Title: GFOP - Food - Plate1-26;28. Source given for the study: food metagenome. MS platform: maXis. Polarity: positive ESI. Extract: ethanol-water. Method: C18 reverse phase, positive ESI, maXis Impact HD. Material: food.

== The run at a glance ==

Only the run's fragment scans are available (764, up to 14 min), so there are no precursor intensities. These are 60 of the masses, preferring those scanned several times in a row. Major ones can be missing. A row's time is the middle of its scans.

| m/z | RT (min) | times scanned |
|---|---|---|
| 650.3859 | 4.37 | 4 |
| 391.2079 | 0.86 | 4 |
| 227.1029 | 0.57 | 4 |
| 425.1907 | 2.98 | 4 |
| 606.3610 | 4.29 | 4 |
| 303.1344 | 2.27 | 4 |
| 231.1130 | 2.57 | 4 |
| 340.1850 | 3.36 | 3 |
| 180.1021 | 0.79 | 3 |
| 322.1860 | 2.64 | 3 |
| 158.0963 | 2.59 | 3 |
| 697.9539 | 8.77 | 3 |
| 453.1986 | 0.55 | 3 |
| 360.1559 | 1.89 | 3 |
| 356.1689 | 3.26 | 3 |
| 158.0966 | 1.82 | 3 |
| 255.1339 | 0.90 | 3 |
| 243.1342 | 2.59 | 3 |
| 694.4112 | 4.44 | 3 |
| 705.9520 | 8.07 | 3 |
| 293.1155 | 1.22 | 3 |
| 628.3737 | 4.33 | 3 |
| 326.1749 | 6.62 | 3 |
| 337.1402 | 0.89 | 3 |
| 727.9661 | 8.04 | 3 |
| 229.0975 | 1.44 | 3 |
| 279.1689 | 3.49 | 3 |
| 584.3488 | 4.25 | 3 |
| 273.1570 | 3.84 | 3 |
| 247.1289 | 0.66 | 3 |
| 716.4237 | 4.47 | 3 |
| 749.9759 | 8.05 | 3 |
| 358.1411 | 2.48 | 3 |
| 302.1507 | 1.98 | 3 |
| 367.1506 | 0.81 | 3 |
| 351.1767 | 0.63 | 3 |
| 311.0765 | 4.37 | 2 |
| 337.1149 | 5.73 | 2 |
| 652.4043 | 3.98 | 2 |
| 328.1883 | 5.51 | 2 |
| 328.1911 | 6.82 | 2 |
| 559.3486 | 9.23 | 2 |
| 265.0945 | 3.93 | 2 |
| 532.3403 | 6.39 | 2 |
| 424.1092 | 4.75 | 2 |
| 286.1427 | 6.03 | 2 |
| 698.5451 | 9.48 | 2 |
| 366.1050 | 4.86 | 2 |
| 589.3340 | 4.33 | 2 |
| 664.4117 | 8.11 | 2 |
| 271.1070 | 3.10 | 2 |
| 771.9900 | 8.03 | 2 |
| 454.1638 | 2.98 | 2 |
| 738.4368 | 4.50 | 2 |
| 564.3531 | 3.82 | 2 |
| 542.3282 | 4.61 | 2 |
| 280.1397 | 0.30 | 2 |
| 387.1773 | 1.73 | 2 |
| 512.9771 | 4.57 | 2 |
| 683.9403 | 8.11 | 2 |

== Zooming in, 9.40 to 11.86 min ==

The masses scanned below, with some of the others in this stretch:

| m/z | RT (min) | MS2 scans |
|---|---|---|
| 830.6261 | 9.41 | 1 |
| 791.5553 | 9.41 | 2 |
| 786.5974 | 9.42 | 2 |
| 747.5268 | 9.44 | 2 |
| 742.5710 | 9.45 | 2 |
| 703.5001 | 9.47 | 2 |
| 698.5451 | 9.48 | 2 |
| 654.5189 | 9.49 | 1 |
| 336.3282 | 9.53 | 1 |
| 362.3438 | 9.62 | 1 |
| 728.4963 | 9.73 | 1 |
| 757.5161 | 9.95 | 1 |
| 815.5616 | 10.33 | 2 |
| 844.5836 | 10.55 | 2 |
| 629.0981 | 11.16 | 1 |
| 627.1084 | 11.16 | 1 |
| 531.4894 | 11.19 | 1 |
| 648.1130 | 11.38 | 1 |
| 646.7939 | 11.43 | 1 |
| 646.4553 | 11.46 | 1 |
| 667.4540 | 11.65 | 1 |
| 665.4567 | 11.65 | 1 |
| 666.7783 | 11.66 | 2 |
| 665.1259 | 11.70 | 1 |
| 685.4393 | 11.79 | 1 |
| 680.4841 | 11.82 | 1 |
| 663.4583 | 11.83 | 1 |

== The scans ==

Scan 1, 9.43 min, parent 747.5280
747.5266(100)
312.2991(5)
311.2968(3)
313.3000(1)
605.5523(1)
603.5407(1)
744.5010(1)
Ion C38H76NaO12+, likely [M+Na]+ of C38H76O12; structure open. (p = 0.71).
Structure candidates for C38H76O12 [M+Na]+, most likely first: CCCCCCCCCCCCCCCCCC(=O)OCCOCCOCCOCCOCCOCCOCCOCCOCCOCCO (0.41); not listed (0.59)
Peak formulas, by exact mass: 747.5266 C38H76NaO12+ precursor; 311.2968 C20H39O2+

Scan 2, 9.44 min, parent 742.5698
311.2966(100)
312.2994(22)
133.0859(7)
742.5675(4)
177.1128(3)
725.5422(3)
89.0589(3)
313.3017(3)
Comes out with scan 1, and together they fit one molecule, C38H76O12, as [M+Na]+ there and [M+NH4]+ here. Tentatively CCCCCCCCCCCCCCCCCC(=O)OCCOCCOCCOCCOCCOCCOCCOCCOCCOCCO or a related isomer (C38H76O12, [M+NH4]+). (p = 0.69). Likely class: Fatty Acyls.
Peak formulas, by exact mass: 742.5675 C38H80NO12+ precursor; 311.2966 C20H39O2+; 133.0859 C6H13O3+

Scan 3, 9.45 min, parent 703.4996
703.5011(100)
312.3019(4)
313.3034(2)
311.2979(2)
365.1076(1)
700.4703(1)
Ion formula probably C36H72NaO11+. Another ion of the same compound would help confirm this.

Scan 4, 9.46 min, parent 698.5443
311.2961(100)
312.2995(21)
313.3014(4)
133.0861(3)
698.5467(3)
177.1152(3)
[M+NH4]+ of C36H72O11; probably CCCCCCCCCCCCCCCCCC(=O)OCCOCCOCCOCCOCCOCCOCCOCCOCCO or a near isomer. (p = 0.70). Likely class: Fatty Acyls.
Peak formulas, by exact mass: 698.5467 C36H76NO11+ precursor; 311.2961 C20H39O2+

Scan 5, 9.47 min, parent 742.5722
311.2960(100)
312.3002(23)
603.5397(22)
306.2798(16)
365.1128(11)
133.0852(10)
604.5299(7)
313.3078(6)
Comes out with scan 1, and the two masses fit one molecule, C38H76O12, as [M+Na]+ there and [M+NH4]+ here. That would make the ion C38H80NO12+.
Peak formulas, by exact mass: 313.3078 C20H41O2+; 311.2960 C20H39O2+; 306.2798 C20H36NO+; 133.0852 C6H13O3+

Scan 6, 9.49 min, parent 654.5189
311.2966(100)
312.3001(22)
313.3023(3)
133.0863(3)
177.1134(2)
[M+NH4]+ of C34H68O10; probably CCCCCCCCCCCCCCCCCC(=O)OCCOCCOCCOCCOCCOCCOCCOCCO or a near isomer. (p = 0.74). Likely class: Fatty Acyls.
Peak formulas, by exact mass: 311.2966 C20H39O2+

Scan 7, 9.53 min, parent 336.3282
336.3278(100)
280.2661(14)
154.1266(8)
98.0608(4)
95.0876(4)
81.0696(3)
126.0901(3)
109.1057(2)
Tentatively the lipid FA 18:2 amide of isobutylamine (C22H41NO, [M+H]+). (p = 0.62).
Peak formulas, by exact mass: 336.3278 C22H42NO+ precursor; 280.2661 C18H34NO+ (C4H8 lost); 126.0901 C7H12NO+; 98.0608 C5H8NO+; 81.0696 C6H9+

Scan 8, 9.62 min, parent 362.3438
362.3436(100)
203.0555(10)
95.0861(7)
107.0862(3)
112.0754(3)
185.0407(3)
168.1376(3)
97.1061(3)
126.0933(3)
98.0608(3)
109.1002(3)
Ion formula probably C24H44NO+. This scan alone may not settle the call. (p = 0.90).
Peak formulas, by exact mass: 362.3436 C24H44NO+ precursor; 168.1376 C10H18NO+; 112.0754 C6H10NO+; 109.1002 C8H13+; 107.0862 C8H11+; 98.0608 C5H8NO+; 95.0861 C7H11+

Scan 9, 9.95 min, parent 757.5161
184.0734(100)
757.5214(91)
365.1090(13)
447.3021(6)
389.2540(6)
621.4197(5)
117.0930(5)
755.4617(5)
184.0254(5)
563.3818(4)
Ion formula probably C41H75NO9P+. What was isolated is the M+1 isotope of that ion. (p = 0.64)

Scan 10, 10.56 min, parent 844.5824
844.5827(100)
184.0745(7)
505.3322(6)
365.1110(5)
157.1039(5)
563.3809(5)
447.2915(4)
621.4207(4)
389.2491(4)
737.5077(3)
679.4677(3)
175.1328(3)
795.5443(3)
Ion formula probably C49H83NO8P+. This scan alone may not settle the call. (p = 0.71).
Peak formulas, by exact mass: 844.5827 C49H83NO8P+ precursor; 737.5077 C42H74O8P+; 389.2491 C27H33O2+; 175.1328 C9H19O3+

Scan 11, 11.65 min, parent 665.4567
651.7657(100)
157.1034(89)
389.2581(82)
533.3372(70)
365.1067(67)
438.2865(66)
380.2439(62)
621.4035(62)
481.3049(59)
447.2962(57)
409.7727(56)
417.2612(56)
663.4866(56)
Ion formula probably C42H64O4P+. What was isolated is the M+2 isotope of that ion.

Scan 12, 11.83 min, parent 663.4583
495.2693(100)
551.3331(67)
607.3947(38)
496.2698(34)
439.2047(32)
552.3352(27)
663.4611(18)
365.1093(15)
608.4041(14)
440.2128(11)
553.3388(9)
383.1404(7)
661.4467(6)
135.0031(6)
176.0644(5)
Putatively Tris(2,4-di-tert-butylphenyl)phosphate (C42H63O4P, [M+H]+): CC(C)(C)c1ccc(OP(=O)(Oc2ccc(C(C)(C)C)cc2C(C)(C)C)Oc2ccc(C(C)(C)C)cc2C(C)(C)C)c(C(C)(C)C)c1. Class: Organic phosphoric acids and derivatives.
Peak formulas, by exact mass: 663.4611 C42H64O4P+ precursor; 607.3947 C38H56O4P+ (C4H8 lost); 551.3331 C34H48O4P+; 495.2693 C30H40O4P+; 439.2047 C26H32O4P+; 383.1404 C22H24O4P+

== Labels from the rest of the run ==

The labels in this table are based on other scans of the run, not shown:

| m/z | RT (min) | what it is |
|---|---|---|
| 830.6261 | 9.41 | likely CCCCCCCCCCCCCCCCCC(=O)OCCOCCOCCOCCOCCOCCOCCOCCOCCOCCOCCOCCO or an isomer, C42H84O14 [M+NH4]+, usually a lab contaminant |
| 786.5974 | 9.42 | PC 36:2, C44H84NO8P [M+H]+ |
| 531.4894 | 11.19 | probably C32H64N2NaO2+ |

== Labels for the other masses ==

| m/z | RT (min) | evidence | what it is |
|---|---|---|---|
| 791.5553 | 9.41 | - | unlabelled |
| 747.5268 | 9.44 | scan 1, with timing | probably [M+Na]+ of the molecule that gives 742.5710 (C38H76O12), usually a lab contaminant |
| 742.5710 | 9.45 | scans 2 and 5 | tentatively CCCCCCCCCCCCCCCCCC(=O)OCCOCCOCCOCCOCCOCCOCCOCCOCCOCCO or an isomer, C38H76O12 [M+NH4]+, usually a lab contaminant |
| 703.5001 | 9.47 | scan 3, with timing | probably [M+Na]+ of the molecule that gives 698.5451 (C36H72O11), usually a lab contaminant |
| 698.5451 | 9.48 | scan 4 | likely CCCCCCCCCCCCCCCCCC(=O)OCCOCCOCCOCCOCCOCCOCCOCCOCCO or an isomer, C36H72O11 [M+NH4]+, usually a lab contaminant |
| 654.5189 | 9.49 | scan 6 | likely CCCCCCCCCCCCCCCCCC(=O)OCCOCCOCCOCCOCCOCCOCCOCCO or an isomer, C34H68O10 [M+NH4]+, usually a lab contaminant |
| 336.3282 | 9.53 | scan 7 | tentatively FA 18:2 amide of isobutylamine, C22H41NO [M+H]+ |
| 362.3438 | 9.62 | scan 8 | tentatively C24H44NO+ |
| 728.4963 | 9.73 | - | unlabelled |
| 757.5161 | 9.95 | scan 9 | perhaps an isotope peak of C41H75NO9P+ |
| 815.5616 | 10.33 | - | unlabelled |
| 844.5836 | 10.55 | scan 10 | tentatively C49H83NO8P+ |
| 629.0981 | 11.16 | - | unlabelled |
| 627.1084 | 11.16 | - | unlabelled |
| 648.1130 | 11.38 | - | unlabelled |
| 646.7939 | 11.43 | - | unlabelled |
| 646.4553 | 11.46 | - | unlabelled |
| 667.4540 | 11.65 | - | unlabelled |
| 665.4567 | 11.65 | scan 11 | perhaps an isotope peak of C42H64O4P+ |
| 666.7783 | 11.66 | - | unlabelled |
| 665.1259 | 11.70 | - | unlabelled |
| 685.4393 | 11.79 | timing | probably [M+Na]+ of the molecule that gives 663.4583 (putatively Tris(2,4-di-tert-butylphenyl)phosphate), usually a lab contaminant |
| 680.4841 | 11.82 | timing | probably [M+NH4]+ of the molecule that gives 663.4583 (putatively Tris(2,4-di-tert-butylphenyl)phosphate), usually a lab contaminant |
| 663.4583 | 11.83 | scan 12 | putatively Tris(2,4-di-tert-butylphenyl)phosphate, C42H63O4P [M+H]+, usually a lab contaminant |

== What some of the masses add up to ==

- At 9.45 min, 2 masses probably come from one molecule, tentatively CCCCCCCCCCCCCCCCCC(=O)OCCOCCOCCOCCOCCOCCOCCOCCOCCOCCO or an isomer (C38H76O12), usually a lab contaminant: 742.5710 [M+NH4]+ and 747.5268 [M+Na]+.
- At 9.48 min, 2 masses probably come from one molecule, likely CCCCCCCCCCCCCCCCCC(=O)OCCOCCOCCOCCOCCOCCOCCOCCOCCO or an isomer (C36H72O11), usually a lab contaminant: 698.5451 [M+NH4]+ and 703.5001 [M+Na]+.
- At 11.83 min, 3 masses probably come from one molecule, putatively Tris(2,4-di-tert-butylphenyl)phosphate (C42H63O4P), usually a lab contaminant: 663.4583 [M+H]+, 685.4393 [M+Na]+ and 680.4841 [M+NH4]+.